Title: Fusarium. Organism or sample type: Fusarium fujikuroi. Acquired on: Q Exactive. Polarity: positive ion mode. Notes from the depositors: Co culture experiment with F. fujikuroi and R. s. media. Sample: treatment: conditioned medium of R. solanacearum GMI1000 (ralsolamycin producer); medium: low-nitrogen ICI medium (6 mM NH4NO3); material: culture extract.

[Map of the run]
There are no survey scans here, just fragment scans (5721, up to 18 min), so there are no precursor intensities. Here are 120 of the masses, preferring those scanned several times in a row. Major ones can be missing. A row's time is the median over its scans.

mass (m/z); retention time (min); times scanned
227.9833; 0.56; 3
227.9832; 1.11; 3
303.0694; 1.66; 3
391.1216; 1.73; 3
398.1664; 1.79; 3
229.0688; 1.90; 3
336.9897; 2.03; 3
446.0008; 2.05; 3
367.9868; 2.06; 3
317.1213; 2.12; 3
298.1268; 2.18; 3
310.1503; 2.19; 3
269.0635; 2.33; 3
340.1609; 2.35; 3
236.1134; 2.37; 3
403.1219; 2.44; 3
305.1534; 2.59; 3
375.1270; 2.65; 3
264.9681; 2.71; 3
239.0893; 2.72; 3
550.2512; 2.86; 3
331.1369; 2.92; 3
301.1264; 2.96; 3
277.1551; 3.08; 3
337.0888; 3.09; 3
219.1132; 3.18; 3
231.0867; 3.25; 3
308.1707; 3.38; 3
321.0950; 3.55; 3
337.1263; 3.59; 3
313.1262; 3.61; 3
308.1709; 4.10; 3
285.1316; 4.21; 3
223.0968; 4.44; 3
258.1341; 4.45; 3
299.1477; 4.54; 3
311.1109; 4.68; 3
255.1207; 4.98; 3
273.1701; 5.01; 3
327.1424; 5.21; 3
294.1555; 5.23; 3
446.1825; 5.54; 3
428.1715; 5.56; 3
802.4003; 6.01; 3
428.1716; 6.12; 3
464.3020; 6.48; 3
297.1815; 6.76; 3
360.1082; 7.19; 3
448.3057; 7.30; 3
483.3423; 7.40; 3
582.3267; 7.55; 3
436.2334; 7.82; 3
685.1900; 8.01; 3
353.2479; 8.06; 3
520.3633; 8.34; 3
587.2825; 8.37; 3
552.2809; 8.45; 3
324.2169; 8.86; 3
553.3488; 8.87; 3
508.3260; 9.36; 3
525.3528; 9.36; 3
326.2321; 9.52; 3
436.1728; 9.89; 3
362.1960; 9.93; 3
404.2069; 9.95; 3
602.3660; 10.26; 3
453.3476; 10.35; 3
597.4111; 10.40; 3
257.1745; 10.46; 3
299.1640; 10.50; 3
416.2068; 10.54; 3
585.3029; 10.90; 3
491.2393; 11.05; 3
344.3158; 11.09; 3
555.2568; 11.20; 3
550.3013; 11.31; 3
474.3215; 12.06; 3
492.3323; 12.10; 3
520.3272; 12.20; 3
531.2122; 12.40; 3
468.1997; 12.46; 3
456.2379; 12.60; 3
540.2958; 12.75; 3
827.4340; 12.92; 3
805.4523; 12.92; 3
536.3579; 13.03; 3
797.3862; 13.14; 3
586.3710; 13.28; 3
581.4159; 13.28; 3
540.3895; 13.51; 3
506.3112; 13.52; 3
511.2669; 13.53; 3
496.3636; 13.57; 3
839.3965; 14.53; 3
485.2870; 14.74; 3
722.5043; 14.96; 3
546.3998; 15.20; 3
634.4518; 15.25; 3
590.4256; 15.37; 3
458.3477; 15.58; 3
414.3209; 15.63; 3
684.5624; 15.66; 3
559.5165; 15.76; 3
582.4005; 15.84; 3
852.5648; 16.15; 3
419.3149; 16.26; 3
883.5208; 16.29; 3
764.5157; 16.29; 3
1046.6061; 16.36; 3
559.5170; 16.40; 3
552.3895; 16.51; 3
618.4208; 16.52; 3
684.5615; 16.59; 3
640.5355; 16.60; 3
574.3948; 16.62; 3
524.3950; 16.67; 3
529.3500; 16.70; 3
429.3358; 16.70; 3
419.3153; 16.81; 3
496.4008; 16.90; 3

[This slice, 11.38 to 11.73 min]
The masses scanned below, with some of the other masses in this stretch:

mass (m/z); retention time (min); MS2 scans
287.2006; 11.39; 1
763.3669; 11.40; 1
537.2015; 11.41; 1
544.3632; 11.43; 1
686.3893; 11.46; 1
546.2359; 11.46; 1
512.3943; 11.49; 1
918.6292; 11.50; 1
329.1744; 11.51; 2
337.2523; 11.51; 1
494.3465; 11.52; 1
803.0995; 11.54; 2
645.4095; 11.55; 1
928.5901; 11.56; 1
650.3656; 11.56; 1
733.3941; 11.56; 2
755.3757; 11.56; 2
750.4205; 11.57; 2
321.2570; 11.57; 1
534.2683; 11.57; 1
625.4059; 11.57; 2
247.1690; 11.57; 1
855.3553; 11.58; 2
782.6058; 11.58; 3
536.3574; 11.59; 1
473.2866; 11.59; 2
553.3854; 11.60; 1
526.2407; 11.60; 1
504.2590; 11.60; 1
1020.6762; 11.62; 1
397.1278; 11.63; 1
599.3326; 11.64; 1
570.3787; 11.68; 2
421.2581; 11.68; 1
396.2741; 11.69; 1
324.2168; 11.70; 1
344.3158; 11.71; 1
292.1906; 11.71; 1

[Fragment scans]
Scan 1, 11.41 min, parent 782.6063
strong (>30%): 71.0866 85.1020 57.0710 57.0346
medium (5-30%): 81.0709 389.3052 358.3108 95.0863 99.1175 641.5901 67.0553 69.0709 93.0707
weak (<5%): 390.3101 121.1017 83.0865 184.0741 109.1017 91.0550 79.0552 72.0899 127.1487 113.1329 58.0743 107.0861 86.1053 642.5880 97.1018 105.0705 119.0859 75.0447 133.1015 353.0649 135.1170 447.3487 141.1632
Best ion formula, uncertain: C45H85NO7P+. Estimated probability 0.78. Class: Glycerophospholipids.
Peaks: 641.5901: C43H77O3+ (C2H8NO4P lost) | 389.3052: C25H41O3+ | 358.3108: C24H40NO+ | 184.0741: C5H15NO4P+ | 121.1017: C9H13+ | 109.1017: C8H13+ | 99.1175: C7H15+ | 95.0863: C7H11+ | 93.0707: C7H9+ | 91.0550: C7H7+ | 85.1020: C6H13+ | 83.0865: C6H11+ | 81.0709: C6H9+ | 79.0552: C6H7+ | 71.0866: C5H11+ | 69.0709: C5H9+ | 67.0553: C5H7+ | 57.0710: C4H9+ | 57.0346: C3H5O+

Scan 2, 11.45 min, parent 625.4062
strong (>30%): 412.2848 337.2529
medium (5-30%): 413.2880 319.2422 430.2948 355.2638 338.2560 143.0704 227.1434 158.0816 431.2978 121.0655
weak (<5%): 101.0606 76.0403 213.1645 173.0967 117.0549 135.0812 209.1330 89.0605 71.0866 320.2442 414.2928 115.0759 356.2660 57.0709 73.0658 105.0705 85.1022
C33H57N2O9+; most likely C33H53NO9 as [M+NH4]+. No structure assigned. Estimated probability 0.83.
Peaks: 430.2948: C26H40NO4+ (C7H17NO5 lost) | 412.2848: C23H40O6+• | 355.2638: C24H35O2+ | 337.2529: C24H33O+ | 319.2422: C24H31+ | 227.1434: C16H19O+ | 213.1645: C16H21+ | 158.0816: C7H12NO3+ | 143.0704: C7H11O3+ | 121.0655: C8H9O+ | 101.0606: C5H9O2+ | 76.0403: C2H6NO2+
Chance of each structure for C33H53NO9 [M+NH4]+: CC(CCC(=O)NCC(=O)O)C1CCC2C3C(O)CC4CC(OC(=O)CCCCCC(=O)O)CCC4(C)C3CC(O)C12C (in silico): 0.21 | not listed: 0.79

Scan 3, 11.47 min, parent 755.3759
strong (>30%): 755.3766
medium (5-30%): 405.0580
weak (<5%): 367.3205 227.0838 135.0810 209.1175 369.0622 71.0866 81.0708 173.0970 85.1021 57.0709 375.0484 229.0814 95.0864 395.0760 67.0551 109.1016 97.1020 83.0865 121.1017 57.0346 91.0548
Tentatively CC(C)(c1ccc(OCC(O)CO)cc1)c1ccc(OCC(O)CCCC(O)COc2ccc(C(C)(C)c3ccc(OCC(O)CO)cc3)cc2)cc1 or a related isomer (C43H56O10, [M+Na]+). Estimated probability 0.51. Class: Benzene and substituted derivatives. Another ion of the same compound would help confirm this.
Peaks: 755.3766: C43H56NaO10+ (precursor) | 405.0580: C20H14NaO8+ | 375.0484: C19H12NaO7+ | 369.0622: C19H13O8+ | 209.1175: C12H17O3+ | 173.0970: C12H13O+ | 135.0810: C9H11O+ | 121.1017: C9H13+ | 109.1016: C8H13+ | 97.1020: C7H13+ | 95.0864: C7H11+ | 91.0548: C7H7+ | 85.1021: C6H13+ | 83.0865: C6H11+ | 81.0708: C6H9+ | 71.0866: C5H11+ | 67.0551: C5H7+ | 57.0709: C4H9+ | 57.0346: C3H5O+

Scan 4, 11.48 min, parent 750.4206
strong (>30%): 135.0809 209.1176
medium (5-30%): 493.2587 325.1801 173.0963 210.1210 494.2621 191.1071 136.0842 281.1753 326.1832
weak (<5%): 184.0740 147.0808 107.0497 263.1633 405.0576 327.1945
Comes out with scan 3, and together they fit one molecule, C43H56O10, as [M+Na]+ there and [M+NH4]+ here. Tentatively CC(C)(c1ccc(OCC(O)CO)cc1)c1ccc(OCC(O)CCCC(O)COc2ccc(C(C)(C)c3ccc(OCC(O)CO)cc3)cc2)cc1 or a related isomer (C43H56O10, [M+NH4]+). Estimated probability 0.51.
Peaks: 493.2587: C30H37O6+ | 325.1801: C21H25O3+ | 281.1753: C16H25O4+ | 209.1176: C12H17O3+ | 191.1071: C12H15O2+ | 173.0963: C12H13O+ | 135.0809: C9H11O+

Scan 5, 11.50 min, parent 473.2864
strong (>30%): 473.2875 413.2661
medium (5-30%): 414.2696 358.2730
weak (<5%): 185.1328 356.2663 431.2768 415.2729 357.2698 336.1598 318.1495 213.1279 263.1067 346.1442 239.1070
C26H42NaO6+; most likely C26H42O6 as [M+Na]+. No structure assigned. Estimated probability 0.97. Class: Steroids and steroid derivatives.
Peaks: 473.2875: C26H42NaO6+ (precursor) | 431.2768: C24H40NaO5+ (C2H2O lost) | 413.2661: C24H38NaO4+ (C2H4O2 lost) | 185.1328: C14H17+

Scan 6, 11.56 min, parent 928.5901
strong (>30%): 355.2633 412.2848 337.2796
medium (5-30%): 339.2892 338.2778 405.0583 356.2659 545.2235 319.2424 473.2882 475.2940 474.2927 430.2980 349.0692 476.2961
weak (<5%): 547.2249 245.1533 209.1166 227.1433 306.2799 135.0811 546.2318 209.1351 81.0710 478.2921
Best ion formula, uncertain: C49H87NO13P+. Estimated probability 0.81. Class: Glycerophospholipids.
Peaks: 473.2882: C21H46O9P+ | 430.2980: C26H40NO4+ | 405.0583: C15H18O11P+ | 349.0692: C13H18O9P+ | 339.2892: C21H39O3+ | 319.2424: C24H31+ | 245.1533: C16H21O2+

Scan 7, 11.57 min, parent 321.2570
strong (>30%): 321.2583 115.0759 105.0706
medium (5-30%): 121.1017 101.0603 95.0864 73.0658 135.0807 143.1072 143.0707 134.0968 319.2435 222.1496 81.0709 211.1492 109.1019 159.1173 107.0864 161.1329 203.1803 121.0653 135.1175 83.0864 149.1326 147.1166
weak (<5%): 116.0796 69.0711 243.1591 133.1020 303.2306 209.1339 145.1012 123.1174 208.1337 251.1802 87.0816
Low-mass fragments fit 161.1329 C12H17+, 159.1173 C12H15+, 149.1326 C11H17+, 147.1166 C11H15+, 135.1175 C10H15+, 121.1017 C9H13+, 121.0653 C8H9O+, 115.0759 C6H11O2+, 109.1019 C8H13+, 107.0864 C8H11+, 105.0706 C8H9+, 101.0603 C5H9O2+, 95.0864 C7H11+, 83.0864 C6H11+.

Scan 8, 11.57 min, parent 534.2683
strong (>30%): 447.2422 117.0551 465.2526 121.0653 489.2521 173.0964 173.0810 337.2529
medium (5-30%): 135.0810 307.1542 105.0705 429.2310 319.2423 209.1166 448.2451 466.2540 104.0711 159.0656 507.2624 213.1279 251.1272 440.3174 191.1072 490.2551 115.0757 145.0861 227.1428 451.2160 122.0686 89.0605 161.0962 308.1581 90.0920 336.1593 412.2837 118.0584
Tentative formulas, best first: C28H40NO9+ 0.59. If C28H40NO9+: peaks explained: 507.2624 C27H39O9+, 489.2521 C27H37O8+, 337.2529 C24H33O+, 319.2423 C24H31+, 307.1542 C17H23O5+, 227.1428 C16H19O+, 213.1279 C15H17O+, 191.1072 C12H15O2+, 173.0964 C12H13O+, 173.0810 C8H13O4+, 161.0962 C11H13O+, 159.0656 C7H11O4+, 145.0861 C7H13O3+, 135.0810 C9H11O+, 121.0653 C8H9O+, 117.0551 C5H9O3+, 115.0757 C6H11O2+, 105.0705 C8H9+, 89.0605 C4H9O2+.

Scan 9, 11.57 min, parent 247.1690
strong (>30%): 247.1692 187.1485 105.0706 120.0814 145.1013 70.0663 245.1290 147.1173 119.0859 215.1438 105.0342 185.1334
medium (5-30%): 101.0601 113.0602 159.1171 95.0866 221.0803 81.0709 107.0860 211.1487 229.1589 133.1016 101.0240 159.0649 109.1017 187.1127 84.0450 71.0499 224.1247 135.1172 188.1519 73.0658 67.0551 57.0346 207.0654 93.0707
Precursor loses H2O to 229.1589, CH4O to 215.1438, 2 H2O to 211.1487, C2H4O2 to 187.1485. Low-mass fragments fit 159.1171 C12H15+, 147.1173 C11H15+, 145.1013 C11H13+, 135.1172 C10H15+, 133.1016 C10H13+, 119.0859 C9H11+, 113.0602 C6H9O2+, 109.1017 C8H13+, 107.0860 C8H11+, 105.0706 C8H9+, 101.0601 C5H9O2+, 93.0707 C7H9+, 81.0709 C6H9+, 73.0658 C4H9O+, 71.0499 C4H7O+, 67.0551 C5H7+.

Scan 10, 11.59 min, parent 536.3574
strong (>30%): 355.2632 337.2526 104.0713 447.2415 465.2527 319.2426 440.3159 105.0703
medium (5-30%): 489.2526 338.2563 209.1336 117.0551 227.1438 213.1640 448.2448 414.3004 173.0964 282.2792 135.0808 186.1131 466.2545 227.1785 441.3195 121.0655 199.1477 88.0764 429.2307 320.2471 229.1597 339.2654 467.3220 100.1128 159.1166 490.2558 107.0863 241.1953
C30H50NO7+; most likely C30H49NO7 as [M+H]+. No structure assigned. Estimated probability 0.81. Class: Steroids and steroid derivatives.
Peaks: 440.3159: C28H42NO3+ | 414.3004: C26H40NO3+ (C4H10O4 lost) | 355.2632: C24H35O2+ (C6H15NO5 lost) | 282.2792: C18H36NO+ | 241.1953: C18H25+ | 229.1597: C16H21O+ | 227.1438: C16H19O+ | 213.1640: C16H21+ | 209.1336: C16H17+ | 199.1477: C15H19+ | 186.1131: C9H16NO3+ | 173.0964: C12H13O+ | 159.1166: C12H15+ | 135.0808: C9H11O+ | 121.0655: C8H9O+ | 117.0551: C5H9O3+ | 107.0863: C8H11+ | 105.0703: C8H9+ | 104.0713: C4H10NO2+ | 100.1128: C6H14N+ | 88.0764: C4H10NO+

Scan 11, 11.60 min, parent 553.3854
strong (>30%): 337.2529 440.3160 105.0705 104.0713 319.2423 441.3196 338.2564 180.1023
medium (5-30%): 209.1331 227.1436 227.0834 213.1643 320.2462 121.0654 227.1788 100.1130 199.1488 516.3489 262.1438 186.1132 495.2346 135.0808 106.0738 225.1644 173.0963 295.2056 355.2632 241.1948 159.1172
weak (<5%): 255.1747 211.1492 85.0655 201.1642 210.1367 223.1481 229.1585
Elutes with scan 10, and together they fit one molecule, C30H49NO7, as [M+H]+ there and [M+NH4]+ here. So this ion is probably C30H53N2O7+.
Peaks: 440.3160: C28H42NO3+ | 295.2056: C21H27O+ | 262.1438: C15H20NO3+ | 255.1747: C18H23O+ | 241.1948: C18H25+ | 227.1436: C16H19O+ | 225.1644: C17H21+ | 223.1481: C17H19+ | 213.1643: C16H21+ | 211.1492: C16H19+ | 209.1331: C16H17+ | 201.1642: C15H21+ | 199.1488: C15H19+ | 186.1132: C9H16NO3+ | 180.1023: C10H14NO2+ | 173.0963: C12H13O+ | 159.1172: C12H15+ | 135.0808: C9H11O+ | 121.0654: C8H9O+ | 105.0705: C8H9+ | 104.0713: C4H10NO2+ | 100.1130: C6H14N+ | 85.0655: C5H9O+

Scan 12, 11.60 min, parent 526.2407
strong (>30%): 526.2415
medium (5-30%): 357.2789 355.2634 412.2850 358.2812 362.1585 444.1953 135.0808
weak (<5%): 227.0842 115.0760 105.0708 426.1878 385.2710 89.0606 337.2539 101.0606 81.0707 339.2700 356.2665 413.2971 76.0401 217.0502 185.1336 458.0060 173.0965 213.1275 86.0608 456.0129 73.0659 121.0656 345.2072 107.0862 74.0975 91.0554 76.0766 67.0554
Low-mass fragments fit 135.0808 C9H11O+, 121.0656 C8H9O+, 115.0760 C6H11O2+, 107.0862 C8H11+, 105.0708 C8H9+, 101.0606 C5H9O2+, 89.0606 C4H9O2+, 86.0608 C4H8NO+, 81.0707 C6H9+, 76.0766 C3H10NO+, 76.0401 C2H6NO2+. Commonly read as 89.0606 (polyethylene glycol unit), though other structures fit.

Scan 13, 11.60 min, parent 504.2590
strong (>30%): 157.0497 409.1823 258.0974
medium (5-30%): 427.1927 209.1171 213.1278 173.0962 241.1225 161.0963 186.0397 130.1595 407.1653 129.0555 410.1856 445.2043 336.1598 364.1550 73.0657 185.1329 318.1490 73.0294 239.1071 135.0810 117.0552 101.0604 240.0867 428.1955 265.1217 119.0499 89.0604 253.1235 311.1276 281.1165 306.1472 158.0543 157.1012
Best ion formula, uncertain: C27H38NO8+. Another ion of the same compound would help confirm this. Estimated probability 0.55.
Peaks: 311.1276: C19H19O4+ (C8H19NO4 lost) | 265.1217: C18H17O2+ | 258.0974: C11H16NO6+ | 253.1235: C17H17O2+ | 241.1225: C16H17O2+ | 240.0867: C11H14NO5+ | 239.1071: C16H15O2+ | 213.1278: C15H17O+ | 209.1171: C12H17O3+ | 186.0397: C7H8NO5+ | 185.1329: C14H17+ | 173.0962: C12H13O+ | 161.0963: C11H13O+ | 157.1012: C12H13+ | 157.0497: C7H9O4+ | 135.0810: C9H11O+ | 130.1595: C8H20N+ | 129.0555: C6H9O3+ | 119.0499: C8H7O+ | 117.0552: C5H9O3+ | 101.0604: C5H9O2+ | 73.0657: C4H9O+ | 73.0294: C3H5O2+

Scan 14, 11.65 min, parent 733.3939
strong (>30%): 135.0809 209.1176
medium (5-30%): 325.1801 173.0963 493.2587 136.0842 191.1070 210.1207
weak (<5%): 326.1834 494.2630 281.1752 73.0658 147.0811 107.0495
Elutes with scan 3, and together they fit one molecule, C43H56O10, as [M+Na]+ there and [M+H]+ here. Tentatively CC(C)(c1ccc(OCC(O)CO)cc1)c1ccc(OCC(O)CCCC(O)COc2ccc(C(C)(C)c3ccc(OCC(O)CO)cc3)cc2)cc1 or a related isomer (C43H56O10, [M+H]+). Estimated probability 0.52. Class: Benzene and substituted derivatives.
Peaks: 493.2587: C30H37O6+ | 325.1801: C21H25O3+ | 209.1176: C12H17O3+ | 191.1070: C12H15O2+ | 173.0963: C12H13O+ | 135.0809: C9H11O+

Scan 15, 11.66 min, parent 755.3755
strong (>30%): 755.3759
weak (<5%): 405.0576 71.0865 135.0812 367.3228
Tentatively CC(C)(c1ccc(OCC(O)CO)cc1)c1ccc(OCC(O)CCCC(O)COc2ccc(C(C)(C)c3ccc(OCC(O)CO)cc3)cc2)cc1 or a related isomer (C43H56O10, [M+Na]+). Estimated probability 0.51. Class: Benzene and substituted derivatives. Another ion of the same compound would help confirm this.
Peaks: 755.3759: C43H56NaO10+ (precursor) | 367.3228: C23H43O3+ | 135.0812: C9H11O+ | 71.0865: C5H11+

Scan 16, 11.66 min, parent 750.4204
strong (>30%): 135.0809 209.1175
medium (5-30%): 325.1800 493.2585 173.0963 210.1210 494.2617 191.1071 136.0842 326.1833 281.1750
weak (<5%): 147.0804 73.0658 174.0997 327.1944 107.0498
Appears at about the same time as scan 3, and the two masses fit one molecule, C43H56O10, as [M+Na]+ there and [M+NH4]+ here. Tentatively CC(C)(c1ccc(OCC(O)CO)cc1)c1ccc(OCC(O)CCCC(O)COc2ccc(C(C)(C)c3ccc(OCC(O)CO)cc3)cc2)cc1 or a related isomer (C43H56O10, [M+NH4]+). Estimated probability 0.51.
Peaks: 493.2585: C30H37O6+ | 325.1800: C21H25O3+ | 281.1750: C16H25O4+ | 209.1175: C12H17O3+ | 191.1071: C12H15O2+ | 173.0963: C12H13O+ | 135.0809: C9H11O+

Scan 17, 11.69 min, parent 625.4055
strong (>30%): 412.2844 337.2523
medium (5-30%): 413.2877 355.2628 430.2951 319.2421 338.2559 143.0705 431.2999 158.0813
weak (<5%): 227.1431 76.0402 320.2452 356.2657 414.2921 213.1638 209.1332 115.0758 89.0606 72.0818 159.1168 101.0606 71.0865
C33H57N2O9+; most likely C33H53NO9 as [M+NH4]+. No structure assigned. Estimated probability 0.83.
Peaks: 430.2951: C26H40NO4+ (C7H17NO5 lost) | 412.2844: C23H40O6+• | 355.2628: C24H35O2+ | 337.2523: C24H33O+ | 319.2421: C24H31+ | 227.1431: C16H19O+ | 158.0813: C7H12NO3+ | 143.0705: C7H11O3+ | 76.0402: C2H6NO2+
Chance of each structure for C33H53NO9 [M+NH4]+: CC(CCC(=O)NCC(=O)O)C1CCC2C3C(O)CC4CC(OC(=O)CCCCCC(=O)O)CCC4(C)C3CC(O)C12C (in silico): 0.21 | not listed: 0.79

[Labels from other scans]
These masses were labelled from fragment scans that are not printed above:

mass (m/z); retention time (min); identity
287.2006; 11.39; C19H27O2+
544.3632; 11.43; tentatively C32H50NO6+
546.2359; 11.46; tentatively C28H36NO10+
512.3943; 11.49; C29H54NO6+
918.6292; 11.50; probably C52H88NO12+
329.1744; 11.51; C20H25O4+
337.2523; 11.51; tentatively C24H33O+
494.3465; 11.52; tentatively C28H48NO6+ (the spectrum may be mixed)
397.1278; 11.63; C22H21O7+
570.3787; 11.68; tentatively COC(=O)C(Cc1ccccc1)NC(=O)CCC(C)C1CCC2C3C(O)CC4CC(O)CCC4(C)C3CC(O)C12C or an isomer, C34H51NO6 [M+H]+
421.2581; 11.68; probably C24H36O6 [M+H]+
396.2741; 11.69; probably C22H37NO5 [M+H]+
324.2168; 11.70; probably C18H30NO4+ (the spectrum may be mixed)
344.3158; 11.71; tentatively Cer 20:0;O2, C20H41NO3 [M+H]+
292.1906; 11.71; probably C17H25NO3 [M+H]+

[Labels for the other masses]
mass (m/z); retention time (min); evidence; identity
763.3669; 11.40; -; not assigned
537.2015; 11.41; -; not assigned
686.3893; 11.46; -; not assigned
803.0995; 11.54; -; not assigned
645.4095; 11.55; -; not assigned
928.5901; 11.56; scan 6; tentatively C49H87NO13P+
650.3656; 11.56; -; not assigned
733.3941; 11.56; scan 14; tentatively CC(C)(c1ccc(OCC(O)CO)cc1)c1ccc(OCC(O)CCCC(O)COc2ccc(C(C)(C)c3ccc(OCC(O)CO)cc3)cc2)cc1 or an isomer, C43H56O10 [M+H]+
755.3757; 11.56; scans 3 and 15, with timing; probably [M+Na]+ of the molecule that gives 733.3941 (C43H56O10)
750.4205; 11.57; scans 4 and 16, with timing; probably [M+NH4]+ of the molecule that gives 733.3941 (C43H56O10)
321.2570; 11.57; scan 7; not assigned
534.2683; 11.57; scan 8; not assigned
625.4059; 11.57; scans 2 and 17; probably C33H53NO9 [M+NH4]+
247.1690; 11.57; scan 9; not assigned
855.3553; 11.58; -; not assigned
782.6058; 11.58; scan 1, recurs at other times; tentatively C45H85NO7P+ (perhaps background, or a peak's tail)
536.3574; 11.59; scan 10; probably C30H49NO7 [M+H]+
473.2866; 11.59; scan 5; probably C26H42O6 [M+Na]+
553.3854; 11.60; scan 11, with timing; probably [M+NH4]+ of the molecule that gives 536.3574 (C30H49NO7)
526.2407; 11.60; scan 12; not assigned
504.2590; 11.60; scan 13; tentatively C27H38NO8+
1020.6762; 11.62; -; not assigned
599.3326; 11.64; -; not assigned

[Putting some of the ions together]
- At 11.56 min, 3 masses probably come from one molecule, tentatively CC(C)(c1ccc(OCC(O)CO)cc1)c1ccc(OCC(O)CCCC(O)COc2ccc(C(C)(C)c3ccc(OCC(O)CO)cc3)cc2)cc1 or an isomer (C43H56O10): 733.3941 [M+H]+, 755.3757 [M+Na]+ and 750.4205 [M+NH4]+.
- At 11.59 min, 2 masses probably come from one molecule, C30H49NO7: 536.3574 [M+H]+ and 553.3854 [M+NH4]+.